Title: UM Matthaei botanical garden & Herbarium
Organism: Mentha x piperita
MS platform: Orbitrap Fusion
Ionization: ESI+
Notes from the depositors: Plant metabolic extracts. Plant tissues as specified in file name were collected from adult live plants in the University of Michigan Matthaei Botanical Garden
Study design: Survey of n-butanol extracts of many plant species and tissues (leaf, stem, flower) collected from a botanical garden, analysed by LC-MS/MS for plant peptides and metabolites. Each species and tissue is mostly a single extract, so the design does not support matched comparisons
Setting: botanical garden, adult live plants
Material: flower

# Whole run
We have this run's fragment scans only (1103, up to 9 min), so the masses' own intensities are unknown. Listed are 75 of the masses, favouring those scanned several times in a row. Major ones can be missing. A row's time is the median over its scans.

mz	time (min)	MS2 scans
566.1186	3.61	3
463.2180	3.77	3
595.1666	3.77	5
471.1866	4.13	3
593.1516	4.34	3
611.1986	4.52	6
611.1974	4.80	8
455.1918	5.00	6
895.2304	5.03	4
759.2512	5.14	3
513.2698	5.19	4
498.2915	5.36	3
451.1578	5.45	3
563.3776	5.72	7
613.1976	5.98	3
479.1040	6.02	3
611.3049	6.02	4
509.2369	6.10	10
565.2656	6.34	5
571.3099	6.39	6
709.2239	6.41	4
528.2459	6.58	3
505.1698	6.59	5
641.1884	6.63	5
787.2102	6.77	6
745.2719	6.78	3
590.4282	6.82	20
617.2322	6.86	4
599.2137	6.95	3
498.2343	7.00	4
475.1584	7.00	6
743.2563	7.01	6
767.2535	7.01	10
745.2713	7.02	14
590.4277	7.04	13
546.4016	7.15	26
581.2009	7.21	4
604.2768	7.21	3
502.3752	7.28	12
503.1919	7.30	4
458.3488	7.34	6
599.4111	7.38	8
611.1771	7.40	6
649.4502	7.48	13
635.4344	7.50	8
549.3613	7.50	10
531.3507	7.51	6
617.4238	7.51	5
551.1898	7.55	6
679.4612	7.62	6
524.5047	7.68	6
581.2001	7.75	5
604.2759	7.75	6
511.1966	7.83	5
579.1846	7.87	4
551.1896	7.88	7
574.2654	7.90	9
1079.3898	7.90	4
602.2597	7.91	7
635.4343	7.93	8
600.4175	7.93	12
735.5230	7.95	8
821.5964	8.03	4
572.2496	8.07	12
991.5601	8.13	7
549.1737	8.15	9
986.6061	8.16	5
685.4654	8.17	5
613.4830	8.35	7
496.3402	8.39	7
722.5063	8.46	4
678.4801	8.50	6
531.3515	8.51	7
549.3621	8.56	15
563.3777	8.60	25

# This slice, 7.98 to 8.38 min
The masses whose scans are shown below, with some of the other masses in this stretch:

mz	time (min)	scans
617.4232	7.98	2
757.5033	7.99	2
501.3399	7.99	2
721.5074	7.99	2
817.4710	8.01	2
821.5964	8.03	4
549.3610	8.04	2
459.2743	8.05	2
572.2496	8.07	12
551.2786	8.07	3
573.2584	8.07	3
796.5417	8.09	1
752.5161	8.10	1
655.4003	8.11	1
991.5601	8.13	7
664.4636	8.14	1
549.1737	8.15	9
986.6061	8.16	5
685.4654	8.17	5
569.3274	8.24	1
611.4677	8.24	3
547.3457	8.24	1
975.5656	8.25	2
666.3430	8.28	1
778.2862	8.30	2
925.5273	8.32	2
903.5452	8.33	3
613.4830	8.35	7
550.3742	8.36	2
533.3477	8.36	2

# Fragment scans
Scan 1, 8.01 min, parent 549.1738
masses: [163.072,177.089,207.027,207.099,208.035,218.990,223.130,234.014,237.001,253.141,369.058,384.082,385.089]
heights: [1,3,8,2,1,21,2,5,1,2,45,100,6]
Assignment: Likely formula C28H30O10 ([M+Na]+, ion C28H30NaO10+).
Peak formulas, by exact mass: 385.089 C18H18NaO8+; 384.082 C18H17NaO8+•; 369.058 C17H14NaO8+; 207.027 C8H8NaO5+

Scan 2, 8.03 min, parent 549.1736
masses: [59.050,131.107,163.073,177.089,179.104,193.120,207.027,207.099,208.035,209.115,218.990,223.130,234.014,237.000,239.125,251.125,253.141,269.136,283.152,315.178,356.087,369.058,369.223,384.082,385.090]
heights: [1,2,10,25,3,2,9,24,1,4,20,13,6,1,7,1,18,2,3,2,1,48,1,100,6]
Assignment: Likely formula C28H30O10 ([M+Na]+, ion C28H30NaO10+).
Peak formulas, by exact mass: 385.090 C18H18NaO8+; 384.082 C18H17NaO8+•; 369.058 C17H14NaO8+; 253.141 C12H22NaO4+; 239.125 C11H20NaO4+; 223.130 C11H20NaO3+; 207.099 C10H16NaO3+; 207.027 C8H8NaO5+; 177.089 C9H14NaO2+; 163.073 C8H12NaO2+

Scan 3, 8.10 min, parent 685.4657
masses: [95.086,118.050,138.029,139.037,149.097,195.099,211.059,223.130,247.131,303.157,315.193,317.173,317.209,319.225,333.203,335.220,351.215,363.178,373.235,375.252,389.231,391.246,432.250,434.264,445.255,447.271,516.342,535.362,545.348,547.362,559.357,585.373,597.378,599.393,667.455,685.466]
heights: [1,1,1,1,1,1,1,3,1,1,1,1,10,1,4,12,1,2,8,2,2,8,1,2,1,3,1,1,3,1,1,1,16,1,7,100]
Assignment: Precursor loses H2O to 667.455. Ranked ion formulas (unconfirmed): C39H66NaO8+ 0.72. If right, neutral C39H66O8, [M+Na]+. Under C39H66NaO8+: assigned product ions: 667.455 C39H64NaO7+, 597.378 C34H54NaO7+, 447.271 C24H40NaO6+, 391.246 C21H36NaO5+, 389.231 C21H34NaO5+, 373.235 C21H34NaO4+, 363.178 C18H28NaO6+, 351.215 C18H32NaO5+, 335.220 C18H32NaO4+, 333.203 C18H30NaO4+, 319.225 C18H32NaO3+, 317.209 C18H30NaO3+, 317.173 C17H26NaO4+, 315.193 C18H28NaO3+, 303.157 C16H24NaO4+, 247.131 C13H20NaO3+, 223.130 C11H20NaO3+, 211.059 C8H12NaO5+, 195.099 C9H16NaO3+, 139.037 C5H8NaO3+. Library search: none.

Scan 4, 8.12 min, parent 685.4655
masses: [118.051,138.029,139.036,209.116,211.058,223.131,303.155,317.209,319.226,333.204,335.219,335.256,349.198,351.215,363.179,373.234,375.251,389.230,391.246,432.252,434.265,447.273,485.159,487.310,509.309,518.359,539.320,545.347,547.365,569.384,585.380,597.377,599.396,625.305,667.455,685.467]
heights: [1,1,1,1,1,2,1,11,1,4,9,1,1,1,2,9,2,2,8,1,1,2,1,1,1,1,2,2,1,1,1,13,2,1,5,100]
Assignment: Precursor loses H2O to 667.455. Ranked ion formulas (unconfirmed): C39H66NaO8+ 0.82. If right, neutral C39H66O8, [M+Na]+. Under C39H66NaO8+: fragments: 667.455 C39H64NaO7+, 597.377 C34H54NaO7+, 585.380 C33H54NaO7+, 569.384 C33H54NaO6+, 547.365 C32H51O7+, 509.309 C26H46NaO8+, 391.246 C21H36NaO5+, 389.230 C21H34NaO5+, 375.251 C21H36NaO4+, 373.234 C21H34NaO4+, 363.179 C18H28NaO6+, 351.215 C18H32NaO5+, 349.198 C18H30NaO5+, 335.256 C19H36NaO3+, 335.219 C18H32NaO4+, 333.204 C18H30NaO4+, 317.209 C18H30NaO3+, 223.131 C11H20NaO3+, 211.058 C8H12NaO5+, 139.036 C5H8NaO3+. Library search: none.

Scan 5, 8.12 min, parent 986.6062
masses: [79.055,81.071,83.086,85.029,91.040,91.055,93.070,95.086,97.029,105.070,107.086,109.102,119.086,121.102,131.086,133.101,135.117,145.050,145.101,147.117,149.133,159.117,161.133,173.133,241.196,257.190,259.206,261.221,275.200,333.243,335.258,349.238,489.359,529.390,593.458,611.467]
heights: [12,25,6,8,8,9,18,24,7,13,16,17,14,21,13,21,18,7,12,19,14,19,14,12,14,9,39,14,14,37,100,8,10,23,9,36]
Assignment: By mass alone: 173.133 C13H17+, 161.133 C12H17+, 159.117 C12H15+, 149.133 C11H17+, 147.117 C11H15+, 145.101 C11H13+, 135.117 C10H15+, 133.101 C10H13+, 131.086 C10H11+, 121.102 C9H13+, 119.086 C9H11+, 109.102 C8H13+, 107.086 C8H11+, 105.070 C8H9+, 97.029 C5H5O2+, 95.086 C7H11+, 93.070 C7H9+, 91.055 C7H7+, 91.040 C3H7O3+, 85.029 C4H5O2+, 83.086 C6H11+, 81.071 C6H9+, 79.055 C6H7+. No confident formula. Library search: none.

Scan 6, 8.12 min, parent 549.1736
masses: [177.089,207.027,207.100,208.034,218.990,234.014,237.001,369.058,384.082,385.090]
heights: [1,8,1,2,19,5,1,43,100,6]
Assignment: Likely formula C28H30O10 ([M+Na]+, ion C28H30NaO10+).
Peak formulas, by exact mass: 385.090 C18H18NaO8+; 384.082 C18H17NaO8+•; 369.058 C17H14NaO8+; 207.027 C8H8NaO5+

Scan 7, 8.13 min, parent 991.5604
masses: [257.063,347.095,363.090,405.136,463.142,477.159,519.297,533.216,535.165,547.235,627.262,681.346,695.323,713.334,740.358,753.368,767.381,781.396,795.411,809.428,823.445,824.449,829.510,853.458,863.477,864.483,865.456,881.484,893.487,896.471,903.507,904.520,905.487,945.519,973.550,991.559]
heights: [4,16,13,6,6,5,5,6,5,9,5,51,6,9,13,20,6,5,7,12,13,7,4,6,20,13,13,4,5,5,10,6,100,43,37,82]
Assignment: Precursor loses H2O to 973.550, C2H6O to 945.519. No confident formula. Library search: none.

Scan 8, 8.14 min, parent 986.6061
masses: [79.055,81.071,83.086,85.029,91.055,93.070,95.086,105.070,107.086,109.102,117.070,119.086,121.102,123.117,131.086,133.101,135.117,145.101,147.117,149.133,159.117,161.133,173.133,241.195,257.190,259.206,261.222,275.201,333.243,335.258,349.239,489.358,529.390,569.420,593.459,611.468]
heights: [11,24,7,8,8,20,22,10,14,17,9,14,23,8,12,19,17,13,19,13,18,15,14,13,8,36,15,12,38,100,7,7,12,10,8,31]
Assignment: By mass alone: 173.133 C13H17+, 161.133 C12H17+, 159.117 C12H15+, 149.133 C11H17+, 147.117 C11H15+, 145.101 C11H13+, 135.117 C10H15+, 133.101 C10H13+, 131.086 C10H11+, 123.117 C9H15+, 121.102 C9H13+, 119.086 C9H11+, 117.070 C9H9+, 109.102 C8H13+, 107.086 C8H11+, 105.070 C8H9+, 95.086 C7H11+, 93.070 C7H9+, 91.055 C7H7+, 85.029 C4H5O2+, 83.086 C6H11+, 81.071 C6H9+, 79.055 C6H7+. No confident formula. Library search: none.

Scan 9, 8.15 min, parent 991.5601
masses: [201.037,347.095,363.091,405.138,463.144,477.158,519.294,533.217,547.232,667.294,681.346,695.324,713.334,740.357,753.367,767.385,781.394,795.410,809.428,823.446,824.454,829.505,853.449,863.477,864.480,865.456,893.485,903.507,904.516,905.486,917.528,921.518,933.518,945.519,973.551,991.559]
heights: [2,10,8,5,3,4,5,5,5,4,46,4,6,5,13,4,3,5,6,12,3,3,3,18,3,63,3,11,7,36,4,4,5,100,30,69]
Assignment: Precursor loses H2O to 973.551, C2H6O to 945.519. No confident formula. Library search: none.

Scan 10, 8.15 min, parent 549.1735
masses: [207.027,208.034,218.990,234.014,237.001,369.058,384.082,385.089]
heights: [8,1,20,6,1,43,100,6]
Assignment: Likely formula C28H30O10 ([M+Na]+, ion C28H30NaO10+).
Peak formulas, by exact mass: 385.089 C18H18NaO8+; 384.082 C18H17NaO8+•; 369.058 C17H14NaO8+; 207.027 C8H8NaO5+

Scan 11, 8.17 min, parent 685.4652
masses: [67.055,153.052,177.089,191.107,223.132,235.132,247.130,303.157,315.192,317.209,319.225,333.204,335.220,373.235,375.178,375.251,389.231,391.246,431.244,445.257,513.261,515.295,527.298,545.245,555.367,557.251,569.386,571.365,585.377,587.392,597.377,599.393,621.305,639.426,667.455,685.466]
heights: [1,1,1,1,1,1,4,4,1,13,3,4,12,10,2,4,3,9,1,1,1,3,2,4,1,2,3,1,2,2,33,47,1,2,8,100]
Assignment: Precursor loses H2O to 667.455. Ranked ion formulas (unconfirmed): C39H66NaO8+ 0.68. If right, neutral C39H66O8, [M+Na]+. Under C39H66NaO8+: assigned product ions: 667.455 C39H64NaO7+, 597.377 C34H54NaO7+, 585.377 C33H54NaO7+, 391.246 C21H36NaO5+, 389.231 C21H34NaO5+, 375.251 C21H36NaO4+, 375.178 C19H28NaO6+, 373.235 C21H34NaO4+, 335.220 C18H32NaO4+, 333.204 C18H30NaO4+, 319.225 C18H32NaO3+, 317.209 C18H30NaO3+, 303.157 C16H24NaO4+, 247.130 C13H20NaO3+. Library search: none.

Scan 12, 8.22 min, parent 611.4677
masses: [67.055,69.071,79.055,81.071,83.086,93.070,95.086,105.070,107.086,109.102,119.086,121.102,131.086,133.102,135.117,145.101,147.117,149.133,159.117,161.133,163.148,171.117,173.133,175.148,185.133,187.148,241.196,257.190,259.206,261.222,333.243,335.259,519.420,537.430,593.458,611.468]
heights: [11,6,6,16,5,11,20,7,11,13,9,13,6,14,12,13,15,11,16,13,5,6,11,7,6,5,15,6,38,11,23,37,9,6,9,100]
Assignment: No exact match. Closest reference: DG 36:6 ([M+H]+ 613.4827), shifted by -2.0157 (-H2). Likely C39H62O5, observed as [M+H]+. Likely change: two fewer hydrogens (one more ring or double bond). The link is tentative.
Peak formulas, by exact mass: 611.468 C39H63O5+ (precursor); 335.259 C21H35O3+; 333.243 C21H33O3+; 261.222 C18H29O+; 259.206 C18H27O+; 257.190 C18H25O+; 187.148 C14H19+; 185.133 C14H17+; 175.148 C13H19+; 173.133 C13H17+; 171.117 C13H15+; 163.148 C12H19+; 161.133 C12H17+; 159.117 C12H15+; 149.133 C11H17+; 147.117 C11H15+; 145.101 C11H13+; 135.117 C10H15+; 133.102 C10H13+; 131.086 C10H11+; 121.102 C9H13+; 119.086 C9H11+; 109.102 C8H13+; 107.086 C8H11+; 105.070 C8H9+; 95.086 C7H11+; 93.070 C7H9+; 83.086 C6H11+; 81.071 C6H9+; 79.055 C6H7+; 69.071 C5H9+; 67.055 C5H7+

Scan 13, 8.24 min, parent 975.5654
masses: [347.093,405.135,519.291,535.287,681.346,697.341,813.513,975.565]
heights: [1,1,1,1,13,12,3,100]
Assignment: Best ion formula, uncertain: C43H90N2NaO16P2+. Another ion of the same compound would help confirm this.

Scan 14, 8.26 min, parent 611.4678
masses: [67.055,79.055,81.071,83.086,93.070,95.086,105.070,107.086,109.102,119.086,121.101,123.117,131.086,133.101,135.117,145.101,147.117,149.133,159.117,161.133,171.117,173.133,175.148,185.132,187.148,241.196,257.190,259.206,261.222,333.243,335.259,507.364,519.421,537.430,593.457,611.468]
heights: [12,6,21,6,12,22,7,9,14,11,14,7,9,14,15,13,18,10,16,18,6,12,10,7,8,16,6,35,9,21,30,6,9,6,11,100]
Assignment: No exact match. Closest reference: DG 36:6 ([M+H]+ 613.4827), shifted by -2.0157 (-H2). That gives C39H62O5 ([M+H]+). Most simply two fewer hydrogens (one more ring or double bond), position undetermined. The formula is firmer than the structure.
Peak formulas, by exact mass: 611.468 C39H63O5+ (precursor); 335.259 C21H35O3+; 333.243 C21H33O3+; 261.222 C18H29O+; 259.206 C18H27O+; 257.190 C18H25O+; 187.148 C14H19+; 185.132 C14H17+; 175.148 C13H19+; 173.133 C13H17+; 171.117 C13H15+; 161.133 C12H17+; 159.117 C12H15+; 149.133 C11H17+; 147.117 C11H15+; 145.101 C11H13+; 135.117 C10H15+; 133.101 C10H13+; 131.086 C10H11+; 123.117 C9H15+; 121.101 C9H13+; 119.086 C9H11+; 109.102 C8H13+; 107.086 C8H11+; 105.070 C8H9+; 95.086 C7H11+; 93.070 C7H9+; 83.086 C6H11+; 81.071 C6H9+; 79.055 C6H7+; 67.055 C5H7+

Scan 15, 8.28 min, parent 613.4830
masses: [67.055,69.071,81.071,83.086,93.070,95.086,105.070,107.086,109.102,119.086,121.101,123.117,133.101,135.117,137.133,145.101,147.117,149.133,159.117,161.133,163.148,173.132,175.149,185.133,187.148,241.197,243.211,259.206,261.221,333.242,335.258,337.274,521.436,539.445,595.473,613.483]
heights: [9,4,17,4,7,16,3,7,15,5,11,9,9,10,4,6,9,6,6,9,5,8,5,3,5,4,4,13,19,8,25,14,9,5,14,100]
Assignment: Ion formula C39H65O5+; adduct and structure open. Likely class: Glycerolipids.
Peak formulas, by exact mass: 613.483 C39H65O5+ (precursor); 595.473 C39H63O4+ (H2O lost); 539.445 C36H59O3+ (C3H6O2 lost); 521.436 C36H57O2+ (C3H8O3 lost); 337.274 C21H37O3+; 335.258 C21H35O3+; 333.242 C21H33O3+; 261.221 C18H29O+; 259.206 C18H27O+; 243.211 C18H27+; 187.148 C14H19+; 185.133 C14H17+; 175.149 C13H19+; 173.132 C13H17+; 163.148 C12H19+; 161.133 C12H17+; 159.117 C12H15+; 149.133 C11H17+; 147.117 C11H15+; 145.101 C11H13+; 137.133 C10H17+; 135.117 C10H15+; 133.101 C10H13+; 123.117 C9H15+; 121.101 C9H13+; 119.086 C9H11+; 109.102 C8H13+; 107.086 C8H11+; 105.070 C8H9+; 95.086 C7H11+; 93.070 C7H9+; 83.086 C6H11+; 81.071 C6H9+; 69.071 C5H9+; 67.055 C5H7+

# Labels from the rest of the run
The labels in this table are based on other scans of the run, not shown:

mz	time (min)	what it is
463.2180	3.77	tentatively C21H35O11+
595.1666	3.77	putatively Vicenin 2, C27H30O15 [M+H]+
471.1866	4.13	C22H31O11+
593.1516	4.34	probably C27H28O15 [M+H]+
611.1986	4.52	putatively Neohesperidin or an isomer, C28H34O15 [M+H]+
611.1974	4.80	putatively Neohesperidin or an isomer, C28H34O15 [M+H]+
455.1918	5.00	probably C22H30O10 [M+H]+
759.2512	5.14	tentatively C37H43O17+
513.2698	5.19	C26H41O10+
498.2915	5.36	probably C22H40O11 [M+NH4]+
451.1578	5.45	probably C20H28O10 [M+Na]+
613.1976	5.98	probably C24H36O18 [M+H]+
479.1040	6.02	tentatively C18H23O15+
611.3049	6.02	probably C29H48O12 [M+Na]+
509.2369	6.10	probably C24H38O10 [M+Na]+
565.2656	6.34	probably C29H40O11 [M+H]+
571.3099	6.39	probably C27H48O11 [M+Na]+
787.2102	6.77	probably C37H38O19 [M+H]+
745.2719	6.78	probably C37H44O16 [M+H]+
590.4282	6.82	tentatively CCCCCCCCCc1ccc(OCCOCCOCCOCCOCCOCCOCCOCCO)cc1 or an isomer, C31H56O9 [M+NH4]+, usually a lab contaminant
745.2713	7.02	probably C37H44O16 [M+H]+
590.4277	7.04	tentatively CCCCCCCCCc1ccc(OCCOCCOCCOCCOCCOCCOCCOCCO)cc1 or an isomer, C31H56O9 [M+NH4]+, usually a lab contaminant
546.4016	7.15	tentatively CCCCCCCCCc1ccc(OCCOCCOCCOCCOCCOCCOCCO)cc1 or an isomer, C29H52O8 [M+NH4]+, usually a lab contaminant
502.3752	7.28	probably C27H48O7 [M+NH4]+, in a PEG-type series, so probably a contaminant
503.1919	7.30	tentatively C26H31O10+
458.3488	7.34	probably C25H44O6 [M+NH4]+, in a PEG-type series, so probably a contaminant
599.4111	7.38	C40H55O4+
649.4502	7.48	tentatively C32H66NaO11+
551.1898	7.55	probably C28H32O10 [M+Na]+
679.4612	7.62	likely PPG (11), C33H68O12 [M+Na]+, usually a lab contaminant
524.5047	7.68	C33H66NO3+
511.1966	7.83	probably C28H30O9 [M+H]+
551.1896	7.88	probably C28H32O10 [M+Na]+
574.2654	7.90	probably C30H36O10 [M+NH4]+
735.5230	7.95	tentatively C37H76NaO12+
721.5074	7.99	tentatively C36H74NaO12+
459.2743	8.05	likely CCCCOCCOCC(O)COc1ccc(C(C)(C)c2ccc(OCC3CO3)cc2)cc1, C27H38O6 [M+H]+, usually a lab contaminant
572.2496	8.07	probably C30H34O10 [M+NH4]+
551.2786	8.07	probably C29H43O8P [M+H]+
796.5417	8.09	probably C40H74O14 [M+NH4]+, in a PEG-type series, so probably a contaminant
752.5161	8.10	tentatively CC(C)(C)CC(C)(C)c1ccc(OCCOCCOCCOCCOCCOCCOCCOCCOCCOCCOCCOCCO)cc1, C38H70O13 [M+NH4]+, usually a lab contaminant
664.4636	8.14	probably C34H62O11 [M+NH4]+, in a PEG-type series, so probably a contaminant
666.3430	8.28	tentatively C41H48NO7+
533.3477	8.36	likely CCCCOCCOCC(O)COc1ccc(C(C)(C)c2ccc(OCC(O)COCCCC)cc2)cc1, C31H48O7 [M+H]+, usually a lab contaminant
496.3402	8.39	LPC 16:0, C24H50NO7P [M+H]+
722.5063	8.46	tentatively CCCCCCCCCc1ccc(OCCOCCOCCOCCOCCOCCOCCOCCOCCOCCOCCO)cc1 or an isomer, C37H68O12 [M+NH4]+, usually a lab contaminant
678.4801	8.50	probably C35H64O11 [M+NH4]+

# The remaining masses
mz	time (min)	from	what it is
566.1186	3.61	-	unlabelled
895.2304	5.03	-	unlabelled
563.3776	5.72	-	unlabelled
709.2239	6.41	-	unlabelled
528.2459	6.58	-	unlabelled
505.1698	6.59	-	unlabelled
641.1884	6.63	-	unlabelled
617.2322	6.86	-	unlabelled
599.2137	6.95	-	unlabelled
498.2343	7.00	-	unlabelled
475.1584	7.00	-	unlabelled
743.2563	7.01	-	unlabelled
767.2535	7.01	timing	probably [M+Na]+ of the molecule that gives 745.2713 (C37H44O16)
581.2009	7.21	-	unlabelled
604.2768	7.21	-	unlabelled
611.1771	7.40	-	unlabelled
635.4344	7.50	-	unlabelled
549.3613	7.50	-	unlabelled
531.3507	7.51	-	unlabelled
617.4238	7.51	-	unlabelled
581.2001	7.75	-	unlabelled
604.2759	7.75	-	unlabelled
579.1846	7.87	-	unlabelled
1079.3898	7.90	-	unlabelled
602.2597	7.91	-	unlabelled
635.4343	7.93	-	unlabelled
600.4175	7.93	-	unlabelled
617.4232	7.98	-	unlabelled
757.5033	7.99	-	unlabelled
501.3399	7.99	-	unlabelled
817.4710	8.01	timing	probably [M+K]+ of the molecule that gives 796.5417 (C40H74O14), in a PEG-type series, so probably a contaminant
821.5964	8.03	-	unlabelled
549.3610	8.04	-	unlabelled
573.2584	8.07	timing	probably [M+Na]+ of the molecule that gives 551.2786 (C29H43O8P)
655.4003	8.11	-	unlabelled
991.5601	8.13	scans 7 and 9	unlabelled
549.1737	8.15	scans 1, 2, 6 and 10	probably C28H30O10 [M+Na]+
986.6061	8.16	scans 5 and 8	unlabelled
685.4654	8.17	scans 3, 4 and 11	unlabelled
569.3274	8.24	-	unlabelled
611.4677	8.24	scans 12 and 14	probably C39H62O5 [M+H]+
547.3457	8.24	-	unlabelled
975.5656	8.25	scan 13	tentatively C43H90N2NaO16P2+
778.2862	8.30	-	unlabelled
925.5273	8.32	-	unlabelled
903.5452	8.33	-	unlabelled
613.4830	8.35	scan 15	C39H65O5+
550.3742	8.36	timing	probably [M+NH4]+ of the molecule that gives 533.3477 (C31H48O7), usually a lab contaminant
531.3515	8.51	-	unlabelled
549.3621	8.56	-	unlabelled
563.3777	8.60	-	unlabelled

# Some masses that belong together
- At 7.02 min, 2 masses probably come from one molecule, C37H44O16: 745.2713 [M+H]+ and 767.2535 [M+Na]+.
- At 8.07 min, 2 masses probably come from one molecule, C29H43O8P: 551.2786 [M+H]+ and 573.2584 [M+Na]+.
- At 8.09 min, 2 masses probably come from one molecule, C40H74O14, in a PEG-type series, so probably a contaminant: 796.5417 [M+NH4]+ and 817.4710 [M+K]+.
- At 8.36 min, 2 masses probably come from one molecule, likely CCCCOCCOCC(O)COc1ccc(C(C)(C)c2ccc(OCC(O)COCCCC)cc2)cc1 (C31H48O7), usually a lab contaminant: 533.3477 [M+H]+ and 550.3742 [M+NH4]+.